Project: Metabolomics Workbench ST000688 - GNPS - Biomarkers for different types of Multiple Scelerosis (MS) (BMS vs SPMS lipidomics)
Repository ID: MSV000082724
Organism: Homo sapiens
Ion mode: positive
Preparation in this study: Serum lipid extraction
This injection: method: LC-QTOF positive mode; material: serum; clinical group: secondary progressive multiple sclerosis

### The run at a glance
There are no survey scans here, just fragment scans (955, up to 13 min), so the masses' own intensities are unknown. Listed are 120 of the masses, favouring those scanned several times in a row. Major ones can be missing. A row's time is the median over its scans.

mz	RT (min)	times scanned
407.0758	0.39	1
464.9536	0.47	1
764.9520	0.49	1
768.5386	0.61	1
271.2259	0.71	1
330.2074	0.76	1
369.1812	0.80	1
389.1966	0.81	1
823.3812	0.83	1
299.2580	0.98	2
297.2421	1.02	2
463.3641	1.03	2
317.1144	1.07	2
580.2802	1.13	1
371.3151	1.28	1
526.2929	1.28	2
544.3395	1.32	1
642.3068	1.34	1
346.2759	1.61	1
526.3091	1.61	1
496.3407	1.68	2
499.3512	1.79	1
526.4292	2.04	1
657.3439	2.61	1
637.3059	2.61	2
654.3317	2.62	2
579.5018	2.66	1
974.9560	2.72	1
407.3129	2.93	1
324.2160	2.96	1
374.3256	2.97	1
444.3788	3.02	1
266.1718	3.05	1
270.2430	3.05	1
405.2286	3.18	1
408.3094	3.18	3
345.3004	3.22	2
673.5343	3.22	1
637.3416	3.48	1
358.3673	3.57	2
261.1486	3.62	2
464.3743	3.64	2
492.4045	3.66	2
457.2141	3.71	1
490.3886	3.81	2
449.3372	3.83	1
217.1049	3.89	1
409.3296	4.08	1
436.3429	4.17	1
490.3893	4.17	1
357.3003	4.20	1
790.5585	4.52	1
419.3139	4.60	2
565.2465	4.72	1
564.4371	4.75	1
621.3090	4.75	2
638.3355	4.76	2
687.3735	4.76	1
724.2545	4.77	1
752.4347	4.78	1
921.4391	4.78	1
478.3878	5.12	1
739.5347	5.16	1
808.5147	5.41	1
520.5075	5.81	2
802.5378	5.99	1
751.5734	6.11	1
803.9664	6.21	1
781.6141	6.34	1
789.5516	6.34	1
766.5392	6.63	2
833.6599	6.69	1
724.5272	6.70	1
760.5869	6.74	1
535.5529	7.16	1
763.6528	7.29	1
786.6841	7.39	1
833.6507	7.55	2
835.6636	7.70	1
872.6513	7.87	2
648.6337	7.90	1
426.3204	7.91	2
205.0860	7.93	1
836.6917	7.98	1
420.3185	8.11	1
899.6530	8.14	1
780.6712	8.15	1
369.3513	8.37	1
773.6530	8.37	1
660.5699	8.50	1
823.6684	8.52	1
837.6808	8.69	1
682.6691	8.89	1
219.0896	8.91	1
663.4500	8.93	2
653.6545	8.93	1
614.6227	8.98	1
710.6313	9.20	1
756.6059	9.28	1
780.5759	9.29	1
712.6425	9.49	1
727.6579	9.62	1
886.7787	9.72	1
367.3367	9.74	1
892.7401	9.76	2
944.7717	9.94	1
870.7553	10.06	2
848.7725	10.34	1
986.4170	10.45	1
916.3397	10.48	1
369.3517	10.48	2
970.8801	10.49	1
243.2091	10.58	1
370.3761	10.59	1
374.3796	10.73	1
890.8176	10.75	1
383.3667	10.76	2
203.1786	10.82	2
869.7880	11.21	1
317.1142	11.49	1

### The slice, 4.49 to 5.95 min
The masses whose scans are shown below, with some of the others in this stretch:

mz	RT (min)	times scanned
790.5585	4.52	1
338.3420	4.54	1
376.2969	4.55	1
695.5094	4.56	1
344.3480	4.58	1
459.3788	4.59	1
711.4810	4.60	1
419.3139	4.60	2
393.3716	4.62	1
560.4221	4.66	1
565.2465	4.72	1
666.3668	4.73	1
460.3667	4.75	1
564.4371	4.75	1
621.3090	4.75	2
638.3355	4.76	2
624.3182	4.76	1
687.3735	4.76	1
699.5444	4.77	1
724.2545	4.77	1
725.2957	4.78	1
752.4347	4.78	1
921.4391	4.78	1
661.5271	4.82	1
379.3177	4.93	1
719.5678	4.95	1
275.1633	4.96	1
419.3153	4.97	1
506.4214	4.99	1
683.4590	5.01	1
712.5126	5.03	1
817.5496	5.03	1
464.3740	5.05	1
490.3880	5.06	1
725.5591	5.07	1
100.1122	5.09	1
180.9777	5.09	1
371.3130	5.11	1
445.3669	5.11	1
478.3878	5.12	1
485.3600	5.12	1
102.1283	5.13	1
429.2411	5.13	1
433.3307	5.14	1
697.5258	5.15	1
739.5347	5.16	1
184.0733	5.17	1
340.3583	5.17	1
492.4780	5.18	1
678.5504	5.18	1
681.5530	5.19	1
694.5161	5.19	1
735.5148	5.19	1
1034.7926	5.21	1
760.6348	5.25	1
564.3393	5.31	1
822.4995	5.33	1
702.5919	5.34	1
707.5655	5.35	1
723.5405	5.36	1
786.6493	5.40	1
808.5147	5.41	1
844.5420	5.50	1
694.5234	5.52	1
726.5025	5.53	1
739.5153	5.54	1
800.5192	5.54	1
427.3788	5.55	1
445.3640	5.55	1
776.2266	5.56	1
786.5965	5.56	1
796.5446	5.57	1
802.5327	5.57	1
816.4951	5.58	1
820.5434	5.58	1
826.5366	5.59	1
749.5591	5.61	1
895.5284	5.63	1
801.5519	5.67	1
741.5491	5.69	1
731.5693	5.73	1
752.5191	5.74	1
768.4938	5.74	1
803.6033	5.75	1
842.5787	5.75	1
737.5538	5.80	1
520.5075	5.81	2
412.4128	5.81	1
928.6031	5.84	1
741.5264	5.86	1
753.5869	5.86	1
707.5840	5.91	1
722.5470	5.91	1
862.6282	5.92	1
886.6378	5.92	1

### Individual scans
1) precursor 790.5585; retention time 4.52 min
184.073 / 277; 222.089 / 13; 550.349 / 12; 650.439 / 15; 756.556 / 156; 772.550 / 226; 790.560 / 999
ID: Ion formula probably C42H81NO10P+. Confidence 0.69.
Peak formulas, by exact mass: m/z 790.560 precursor; m/z 772.550 C42H79NO9P+ (loss of H2O); m/z 650.439 C33H65NO9P+ (loss of C9H16O); m/z 550.349 C27H53NO8P+; m/z 222.089 C8H17NO4P+; m/z 184.073 C5H15NO4P+

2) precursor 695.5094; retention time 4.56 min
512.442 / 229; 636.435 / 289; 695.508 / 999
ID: Likely formula C37H73N2O6P ([M+Na]+, ion C37H73N2NaO6P+). Confidence 0.99.
Peak formulas, by exact mass: m/z 695.508 precursor; m/z 636.435 C34H64NNaO6P+ (loss of C3H9N)

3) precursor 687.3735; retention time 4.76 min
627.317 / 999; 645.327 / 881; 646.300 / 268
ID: Mass differences fit C3H6 to 645.327. Ranked ion formulas (unconfirmed): C38H55O11+ 0.10.

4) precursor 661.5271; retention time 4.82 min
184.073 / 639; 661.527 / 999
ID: Level 3: SM 31:1;O2 | C36H73N2O6P | [M+H]+.
Peak formulas, by exact mass: m/z 661.527 precursor; m/z 184.073 C5H15NO4P+

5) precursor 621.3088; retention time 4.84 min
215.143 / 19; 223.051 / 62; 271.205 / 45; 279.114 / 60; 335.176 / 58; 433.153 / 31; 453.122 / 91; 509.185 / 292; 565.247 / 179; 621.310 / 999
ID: Likely formula C33H50O7P2 ([M+H]+, ion C33H51O7P2+). Confidence 0.94.
Peak formulas, by exact mass: m/z 621.310 precursor; m/z 565.247 C29H43O7P2+ (loss of C4H8); m/z 509.185 C25H35O7P2+ (loss of C8H16); m/z 453.122 C21H27O7P2+ (loss of C12H24); m/z 433.153 C19H31O7P2+ (loss of C14H20); m/z 279.114 C15H20O3P+; m/z 271.205 C19H27O+; m/z 223.051 C11H12O3P+; m/z 215.143 C15H19O+

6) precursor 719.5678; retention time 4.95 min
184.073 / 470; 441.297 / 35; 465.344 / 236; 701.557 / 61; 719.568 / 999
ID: Likely formula C39H79N2O7P ([M+H]+, ion C39H80N2O7P+). Confidence 0.91.
Peak formulas, by exact mass: m/z 719.568 precursor; m/z 701.557 C39H78N2O6P+ (loss of H2O); m/z 465.344 C23H50N2O5P+; m/z 441.297 C21H46O7P+; m/z 184.073 C5H15NO4P+

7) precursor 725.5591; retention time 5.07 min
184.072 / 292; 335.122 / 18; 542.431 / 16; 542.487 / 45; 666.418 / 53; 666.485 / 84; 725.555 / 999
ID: Lipid SM 36:4;O2 (C41H77N2O6P, [M+H]+); chains and positions are not fixed. Confidence 0.93.
Peak formulas, by exact mass: m/z 725.555 precursor; m/z 666.485 C38H69NO6P+ (loss of C3H9N); m/z 542.431 C31H61NO4P+ (loss of C10H17NO2); m/z 184.072 C5H15NO4P+

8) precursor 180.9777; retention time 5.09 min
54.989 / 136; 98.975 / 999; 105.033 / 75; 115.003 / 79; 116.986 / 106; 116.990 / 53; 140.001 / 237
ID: Likely inorganic or metal-containing ion. Confidence 0.80.

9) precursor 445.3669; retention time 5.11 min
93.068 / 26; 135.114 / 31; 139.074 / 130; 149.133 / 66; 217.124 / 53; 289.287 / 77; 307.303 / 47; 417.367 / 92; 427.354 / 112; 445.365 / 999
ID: The ion is C29H49O3+. A better scan would help confirm this.

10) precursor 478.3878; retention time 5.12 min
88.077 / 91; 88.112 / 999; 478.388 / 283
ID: Ion formula probably C29H52NO4+. Confidence 0.64. Class: Steroids and steroid derivatives.
Peak formulas, by exact mass: m/z 478.388 precursor; m/z 88.112 C5H14N+

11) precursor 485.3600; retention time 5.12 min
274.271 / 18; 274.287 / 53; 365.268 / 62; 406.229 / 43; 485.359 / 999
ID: Ion formula probably C29H50NaO4+. This ion alone may not settle the call.

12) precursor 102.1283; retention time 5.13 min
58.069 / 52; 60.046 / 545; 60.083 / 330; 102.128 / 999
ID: Ion formula probably C6H16N+.

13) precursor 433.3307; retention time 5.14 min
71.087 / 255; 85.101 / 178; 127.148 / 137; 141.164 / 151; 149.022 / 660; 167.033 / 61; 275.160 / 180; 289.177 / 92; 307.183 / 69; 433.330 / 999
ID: Ion formula probably C27H45O4+. This spectrum alone may not be enough to confirm it.

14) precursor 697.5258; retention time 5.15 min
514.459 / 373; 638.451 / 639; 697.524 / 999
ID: Lipid SM 32:1;O2 (C37H75N2O6P, [M+Na]+); chains and positions are not fixed. Confidence 0.96.
Peak formulas, by exact mass: m/z 697.524 precursor; m/z 638.451 C34H66NNaO6P+ (loss of C3H9N)

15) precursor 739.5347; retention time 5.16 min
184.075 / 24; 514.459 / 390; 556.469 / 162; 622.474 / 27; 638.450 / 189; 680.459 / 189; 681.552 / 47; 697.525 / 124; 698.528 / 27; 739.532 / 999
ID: Likely the lipid SM 34:2;O3 (C39H77N2O7P, [M+Na]+). A better scan would help confirm this. Confidence 0.73.
Peak formulas, by exact mass: m/z 739.532 precursor; m/z 697.525 C37H75N2NaO6P+ (loss of C2H2O); m/z 680.459 C36H68NNaO7P+ (loss of C3H9N)

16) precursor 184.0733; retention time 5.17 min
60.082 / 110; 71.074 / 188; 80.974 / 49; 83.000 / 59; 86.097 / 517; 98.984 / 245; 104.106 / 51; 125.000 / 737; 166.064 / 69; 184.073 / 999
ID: The ion is C5H15NO4P+. Confidence 1.00.
Peak formulas, by exact mass: m/z 184.073 precursor; m/z 125.000 C2H6O4P+ (loss of C3H9N); m/z 104.106 C5H14NO+ (loss of HPO3); m/z 98.984 H4O4P+ (loss of C5H11N); m/z 86.097 C5H12N+ (loss of H3PO4); m/z 80.974 H2O3P+ (loss of C5H13NO)

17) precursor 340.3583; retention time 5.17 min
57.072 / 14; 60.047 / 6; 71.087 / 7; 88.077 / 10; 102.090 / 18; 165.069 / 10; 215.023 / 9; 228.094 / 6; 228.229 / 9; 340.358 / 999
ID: The ion is C22H46NO+.

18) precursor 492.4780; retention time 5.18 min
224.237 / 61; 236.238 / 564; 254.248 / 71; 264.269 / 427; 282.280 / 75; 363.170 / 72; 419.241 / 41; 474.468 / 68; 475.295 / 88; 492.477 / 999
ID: The ion is C32H62NO2+. Confidence 1.00.
Peak formulas, by exact mass: m/z 492.477 precursor; m/z 474.468 C32H60NO+ (loss of H2O); m/z 282.280 C18H36NO+; m/z 264.269 C18H34N+; m/z 254.248 C16H32NO+; m/z 236.238 C16H30N+; m/z 224.237 C15H30N+

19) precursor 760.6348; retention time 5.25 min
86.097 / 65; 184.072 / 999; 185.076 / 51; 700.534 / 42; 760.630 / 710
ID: The ion is C42H87N3O6P+. Confidence 0.95.
Peak formulas, by exact mass: m/z 760.630 precursor; m/z 86.097 C5H12N+

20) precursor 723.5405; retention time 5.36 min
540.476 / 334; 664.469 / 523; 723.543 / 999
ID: A weak lead: SM 34:2;O2, C39H77N2O6P, [M+Na]+. Confidence 0.55.
Peak formulas, by exact mass: m/z 723.543 precursor; m/z 664.469 C36H68NNaO6P+ (loss of C3H9N)

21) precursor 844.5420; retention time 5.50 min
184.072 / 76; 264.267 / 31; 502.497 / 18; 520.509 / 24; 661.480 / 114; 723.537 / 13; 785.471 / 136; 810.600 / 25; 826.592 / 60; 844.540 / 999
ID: Likely the lipid PC 38:6;O (C46H80NO9P, [M+Na]+). Confidence 0.80.
Peak formulas, by exact mass: m/z 844.540 precursor; m/z 785.471 C43H71NaO9P+ (loss of C3H9N)

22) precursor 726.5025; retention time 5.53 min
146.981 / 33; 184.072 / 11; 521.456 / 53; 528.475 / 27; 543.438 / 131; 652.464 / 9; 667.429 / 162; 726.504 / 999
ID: Lipid PC 30:1 (C38H74NO8P, [M+Na]+); chains and positions are not fixed. Confidence 0.98.
Peak formulas, by exact mass: m/z 726.504 precursor; m/z 667.429 C35H65NaO8P+ (loss of C3H9N); m/z 652.464 C35H68NNaO6P+ (loss of C3H6O2); m/z 146.981 C2H5NaO4P+

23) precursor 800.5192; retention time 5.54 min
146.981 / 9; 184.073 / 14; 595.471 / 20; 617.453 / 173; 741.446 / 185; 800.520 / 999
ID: A weak lead: PC 36:6, C44H76NO8P, [M+Na]+. Confidence 0.60.
Peak formulas, by exact mass: m/z 800.520 precursor; m/z 741.446 C41H67NaO8P+ (loss of C3H9N); m/z 146.981 C2H5NaO4P+

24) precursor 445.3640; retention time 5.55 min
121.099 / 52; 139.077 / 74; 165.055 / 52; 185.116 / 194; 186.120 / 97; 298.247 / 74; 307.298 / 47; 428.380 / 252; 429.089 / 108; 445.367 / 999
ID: Likely siloxane background ion. A better scan would help confirm this. Confidence 0.81.

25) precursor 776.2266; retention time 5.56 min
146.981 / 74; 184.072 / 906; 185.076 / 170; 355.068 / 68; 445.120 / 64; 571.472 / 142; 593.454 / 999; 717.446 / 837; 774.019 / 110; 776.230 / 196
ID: Likely siloxane background ion. A better scan would help confirm this. Confidence 0.91.

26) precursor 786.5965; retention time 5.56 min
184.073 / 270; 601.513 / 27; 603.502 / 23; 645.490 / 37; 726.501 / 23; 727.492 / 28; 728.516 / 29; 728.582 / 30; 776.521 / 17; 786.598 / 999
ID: PC 36:2, C44H84NO8P, [M+H]+; phosphatidylcholine by its class-specific fragments. Sum composition; the individual chains are not resolved.
Peak formulas, by exact mass: m/z 786.598 precursor; m/z 184.073 C5H15NO4P+

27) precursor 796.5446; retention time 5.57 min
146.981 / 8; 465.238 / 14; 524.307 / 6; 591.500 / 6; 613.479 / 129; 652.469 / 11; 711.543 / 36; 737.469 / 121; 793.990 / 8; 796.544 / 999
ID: Lipid PC 34:2;O (C42H80NO9P, [M+Na]+); chains and positions are not fixed. Confidence 0.96.
Peak formulas, by exact mass: m/z 796.544 precursor; m/z 737.469 C39H71NaO9P+ (loss of C3H9N); m/z 465.238 C23H39NaO6P+; m/z 146.981 C2H5NaO4P+

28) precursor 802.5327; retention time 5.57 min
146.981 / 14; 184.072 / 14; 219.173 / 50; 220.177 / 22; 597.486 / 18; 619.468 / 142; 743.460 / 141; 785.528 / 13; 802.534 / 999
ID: Likely the lipid PC 36:5 (C44H78NO8P, [M+Na]+). Confidence 0.84.
Peak formulas, by exact mass: m/z 802.534 precursor; m/z 743.460 C41H69NaO8P+ (loss of C3H9N); m/z 219.173 C15H23O+; m/z 146.981 C2H5NaO4P+

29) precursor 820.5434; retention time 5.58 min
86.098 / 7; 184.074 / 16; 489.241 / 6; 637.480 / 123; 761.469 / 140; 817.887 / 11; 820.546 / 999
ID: Likely formula C44H80NO9P ([M+Na]+, ion C44H80NNaO9P+). Confidence 0.86. Class: Glycerophospholipids. A better scan would help confirm this.
Peak formulas, by exact mass: m/z 820.546 precursor; m/z 761.469 C41H71NaO9P+ (loss of C3H9N)

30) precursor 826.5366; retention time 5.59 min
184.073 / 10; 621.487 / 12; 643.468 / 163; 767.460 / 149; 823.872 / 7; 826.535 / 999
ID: Likely formula C46H78NO8P ([M+Na]+, ion C46H78NNaO8P+). Confidence 0.99.
Peak formulas, by exact mass: m/z 826.535 precursor; m/z 767.460 C43H69NaO8P+ (loss of C3H9N)

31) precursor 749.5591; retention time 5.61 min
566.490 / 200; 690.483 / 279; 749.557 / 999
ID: Likely formula C41H79N2O6P ([M+Na]+, ion C41H79N2NaO6P+). Confidence 0.99.
Peak formulas, by exact mass: m/z 749.557 precursor; m/z 690.483 C38H70NNaO6P+ (loss of C3H9N)

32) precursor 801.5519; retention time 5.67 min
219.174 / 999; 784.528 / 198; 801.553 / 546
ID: [M+NH4]+ of C48H69N3O6; best candidate, uncertain: Irganox 3114, CC(C)(C)c1cc(Cn2c(=O)n(Cc3cc(C(C)(C)C)c(O)c(C(C)(C)C)c3)c(=O)n(Cc3cc(C(C)(C)C)c(O)c(C(C)(C)C)c3)c2=O)cc(C(C)(C)C)c1O. Confidence 0.65.
Peak formulas, by exact mass: m/z 801.553 precursor; m/z 784.528 C48H70N3O6+ (loss of NH3); m/z 219.174 C15H23O+
Possible structures for C48H69N3O6 [M+NH4]+ (probability): Irganox 3114, CC(C)(C)c1cc(Cn2c(=O)n(Cc3cc(C(C)(C)C)c(O)c(C(C)(C)C)c3)c(=O)n(Cc3cc(C(C)(C)C)c(O)c(C(C)(C)C)c3)c2=O)cc(C(C)(C)C)c1O (65%); not listed (35%)

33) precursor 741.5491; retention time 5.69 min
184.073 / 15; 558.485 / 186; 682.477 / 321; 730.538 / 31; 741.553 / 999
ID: Likely formula C39H79N2O7P ([M+Na]+, ion C39H79N2NaO7P+). Confidence 0.96. Class: Sphingolipids.
Peak formulas, by exact mass: m/z 741.553 precursor; m/z 682.477 C36H70NNaO7P+ (loss of C3H9N)

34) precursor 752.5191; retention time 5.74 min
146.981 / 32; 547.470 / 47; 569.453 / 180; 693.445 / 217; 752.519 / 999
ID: Likely formula C40H76NO8P ([M+Na]+, ion C40H76NNaO8P+). Confidence 0.96.
Peak formulas, by exact mass: m/z 752.519 precursor; m/z 693.445 C37H67NaO8P+ (loss of C3H9N); m/z 146.981 C2H5NaO4P+

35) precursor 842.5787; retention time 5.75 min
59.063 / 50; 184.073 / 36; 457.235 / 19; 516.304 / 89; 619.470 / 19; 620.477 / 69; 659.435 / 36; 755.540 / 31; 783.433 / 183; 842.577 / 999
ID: Ion formula probably C50H76N5O6+. This ion alone may not settle the call. Confidence 0.50.
Peak formulas, by exact mass: m/z 842.577 precursor; m/z 659.435 C39H57N5O4+•; m/z 516.304 C28H42N3O6+

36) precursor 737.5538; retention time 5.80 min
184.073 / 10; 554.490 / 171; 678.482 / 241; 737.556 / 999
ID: Likely formula C40H79N2O6P ([M+Na]+, ion C40H79N2NaO6P+). Confidence 0.99.
Peak formulas, by exact mass: m/z 737.556 precursor; m/z 678.482 C37H70NNaO6P+ (loss of C3H9N)

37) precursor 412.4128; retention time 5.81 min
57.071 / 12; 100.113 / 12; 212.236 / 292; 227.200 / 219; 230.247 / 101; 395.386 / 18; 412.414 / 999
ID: Likely formula C26H53NO2 ([M+H]+, ion C26H54NO2+). Confidence 1.00.
Peak formulas, by exact mass: m/z 412.414 precursor; m/z 395.386 C26H51O2+ (loss of NH3); m/z 230.247 C14H32NO+ (loss of C12H22O); m/z 227.200 C14H27O2+ (loss of C12H27N); m/z 212.236 C14H30N+
Possible structures for C26H53NO2 [M+H]+ (probability): CCCCCCCCCCCCNCCOC(=O)CCCCCCCCCCC (in silico) (14%); not listed (86%)

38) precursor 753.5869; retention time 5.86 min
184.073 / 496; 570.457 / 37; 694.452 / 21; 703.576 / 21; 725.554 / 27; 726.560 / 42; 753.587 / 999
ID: Likely formula C43H81N2O6P ([M+H]+, ion C43H82N2O6P+). Confidence 0.77.
Peak formulas, by exact mass: m/z 753.587 precursor; m/z 725.554 C41H78N2O6P+ (loss of C2H4); m/z 703.576 C39H80N2O6P+ (loss of C4H2); m/z 184.073 C5H15NO4P+

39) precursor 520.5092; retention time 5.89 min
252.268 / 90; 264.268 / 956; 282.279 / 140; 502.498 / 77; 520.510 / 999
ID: The ion is C34H66NO2+. Confidence 1.00.
Peak formulas, by exact mass: m/z 520.510 precursor; m/z 502.498 C34H64NO+ (loss of H2O); m/z 282.279 C18H36NO+; m/z 264.268 C18H34N+; m/z 252.268 C17H34N+

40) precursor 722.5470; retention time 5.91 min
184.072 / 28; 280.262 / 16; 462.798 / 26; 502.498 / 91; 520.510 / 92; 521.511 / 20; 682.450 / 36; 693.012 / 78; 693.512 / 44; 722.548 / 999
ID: Ion formula probably C40H78NNaO6P+. This ion alone may not settle the call.

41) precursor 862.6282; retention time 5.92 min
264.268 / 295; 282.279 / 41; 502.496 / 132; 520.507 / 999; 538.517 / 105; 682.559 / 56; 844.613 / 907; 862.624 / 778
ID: [M+H]+ of Hex2Cer 18:1;O2/16:0, C46H87NO13; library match, given at the level the spectrum supports. Double-bond positions are not determined.
Peak formulas, by exact mass: m/z 862.624 precursor; m/z 682.559 C40H76NO7+ (loss of C6H12O6); m/z 538.517 C34H68NO3+; m/z 520.507 C34H66NO2+; m/z 502.496 C34H64NO+; m/z 282.279 C18H36NO+; m/z 264.268 C18H34N+

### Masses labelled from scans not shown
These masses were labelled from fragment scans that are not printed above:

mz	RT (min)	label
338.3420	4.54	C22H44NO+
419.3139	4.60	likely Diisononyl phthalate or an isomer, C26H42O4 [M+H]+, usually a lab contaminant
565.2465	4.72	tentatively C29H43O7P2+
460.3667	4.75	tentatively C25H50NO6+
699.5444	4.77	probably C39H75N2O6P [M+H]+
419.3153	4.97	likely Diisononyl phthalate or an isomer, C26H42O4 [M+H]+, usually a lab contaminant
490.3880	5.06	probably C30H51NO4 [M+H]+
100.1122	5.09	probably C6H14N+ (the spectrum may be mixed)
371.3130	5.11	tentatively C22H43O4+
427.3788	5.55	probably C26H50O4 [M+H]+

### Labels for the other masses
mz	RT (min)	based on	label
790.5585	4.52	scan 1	tentatively C42H81NO10P+
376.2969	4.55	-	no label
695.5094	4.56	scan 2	probably C37H73N2O6P [M+Na]+
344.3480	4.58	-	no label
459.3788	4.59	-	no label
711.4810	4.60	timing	probably [M+K]+ of the molecule that gives 695.5094 (C37H73N2O6P)
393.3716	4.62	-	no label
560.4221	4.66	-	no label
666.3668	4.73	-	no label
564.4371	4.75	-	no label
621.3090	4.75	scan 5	probably C33H50O7P2 [M+H]+
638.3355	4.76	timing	probably [M+NH4]+ of the molecule that gives 621.3090 (C33H50O7P2)
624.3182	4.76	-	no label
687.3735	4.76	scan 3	no label
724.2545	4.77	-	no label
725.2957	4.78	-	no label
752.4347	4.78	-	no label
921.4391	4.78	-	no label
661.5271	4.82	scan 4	SM 31:1;O2, C36H73N2O6P [M+H]+
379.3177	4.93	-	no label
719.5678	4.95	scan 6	probably C39H79N2O7P [M+H]+
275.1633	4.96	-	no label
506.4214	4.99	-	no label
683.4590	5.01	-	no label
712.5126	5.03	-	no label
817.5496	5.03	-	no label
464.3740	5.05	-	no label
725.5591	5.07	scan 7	SM 36:4;O2, C41H77N2O6P [M+H]+
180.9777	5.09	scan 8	probably an inorganic or metal-containing ion
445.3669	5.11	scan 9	probably C29H49O3+
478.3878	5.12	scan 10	tentatively C29H52NO4+
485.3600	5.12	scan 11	tentatively C29H50NaO4+
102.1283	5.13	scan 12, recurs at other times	tentatively C6H16N+ (perhaps background, or a peak's tail)
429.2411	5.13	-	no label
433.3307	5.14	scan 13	tentatively C27H45O4+
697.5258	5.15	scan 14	SM 32:1;O2, C37H75N2O6P [M+Na]+
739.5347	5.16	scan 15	likely SM 34:2;O3, C39H77N2O7P [M+Na]+
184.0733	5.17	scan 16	C5H15NO4P+
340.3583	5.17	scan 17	probably C22H46NO+
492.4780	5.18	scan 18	C32H62NO2+
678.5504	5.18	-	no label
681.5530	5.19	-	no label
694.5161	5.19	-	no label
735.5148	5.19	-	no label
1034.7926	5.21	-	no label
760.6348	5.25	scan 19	C42H87N3O6P+
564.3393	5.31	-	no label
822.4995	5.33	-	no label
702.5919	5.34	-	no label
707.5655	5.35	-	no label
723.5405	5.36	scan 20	tentatively SM 34:2;O2, C39H77N2O6P [M+Na]+
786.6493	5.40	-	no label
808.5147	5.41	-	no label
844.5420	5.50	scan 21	likely PC 38:6;O, C46H80NO9P [M+Na]+
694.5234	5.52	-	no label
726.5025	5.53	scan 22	PC 30:1, C38H74NO8P [M+Na]+
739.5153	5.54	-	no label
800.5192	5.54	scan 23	tentatively PC 36:6, C44H76NO8P [M+Na]+
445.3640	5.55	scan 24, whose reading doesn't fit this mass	no label
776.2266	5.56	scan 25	probably a siloxane background ion
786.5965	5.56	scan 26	PC 36:2, C44H84NO8P [M+H]+
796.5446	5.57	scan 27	PC 34:2;O, C42H80NO9P [M+Na]+
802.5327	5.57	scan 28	likely PC 36:5, C44H78NO8P [M+Na]+
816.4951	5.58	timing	probably [M+K]+ of the molecule that gives 800.5192 (tentatively PC 36:6)
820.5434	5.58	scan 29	probably C44H80NO9P [M+Na]+
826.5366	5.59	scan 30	probably C46H78NO8P [M+Na]+
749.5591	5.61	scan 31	probably C41H79N2O6P [M+Na]+
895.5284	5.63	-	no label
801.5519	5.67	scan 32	tentatively Irganox 3114, C48H69N3O6 [M+NH4]+, usually a lab contaminant
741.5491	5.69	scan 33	probably C39H79N2O7P [M+Na]+
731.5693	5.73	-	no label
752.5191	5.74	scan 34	probably C40H76NO8P [M+Na]+
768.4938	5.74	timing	probably [M+K]+ of the molecule that gives 752.5191 (C40H76NO8P)
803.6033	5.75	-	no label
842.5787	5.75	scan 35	tentatively C50H76N5O6+
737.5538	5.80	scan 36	probably C40H79N2O6P [M+Na]+
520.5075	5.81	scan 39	C34H66NO2+
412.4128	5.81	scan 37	probably C26H53NO2 [M+H]+
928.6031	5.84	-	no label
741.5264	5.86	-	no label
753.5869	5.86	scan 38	probably C43H81N2O6P [M+H]+
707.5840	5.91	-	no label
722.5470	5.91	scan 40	tentatively C40H78NNaO6P+
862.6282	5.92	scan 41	putatively Hex2Cer 18:1;O2/16:0, C46H87NO13 [M+H]+
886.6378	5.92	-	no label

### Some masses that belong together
- At 4.56 min, 2 masses probably come from one molecule, C37H73N2O6P: 695.5094 [M+Na]+ and 711.4810 [M+K]+.
- At 4.75 min, 2 masses probably come from one molecule, C33H50O7P2: 621.3090 [M+H]+ and 638.3355 [M+NH4]+.
- At 5.54 min, 2 masses probably come from one molecule, tentatively PC 36:6 (C44H76NO8P): 800.5192 [M+Na]+ and 816.4951 [M+K]+.
- At 5.74 min, 2 masses probably come from one molecule, C40H76NO8P: 752.5191 [M+Na]+ and 768.4938 [M+K]+.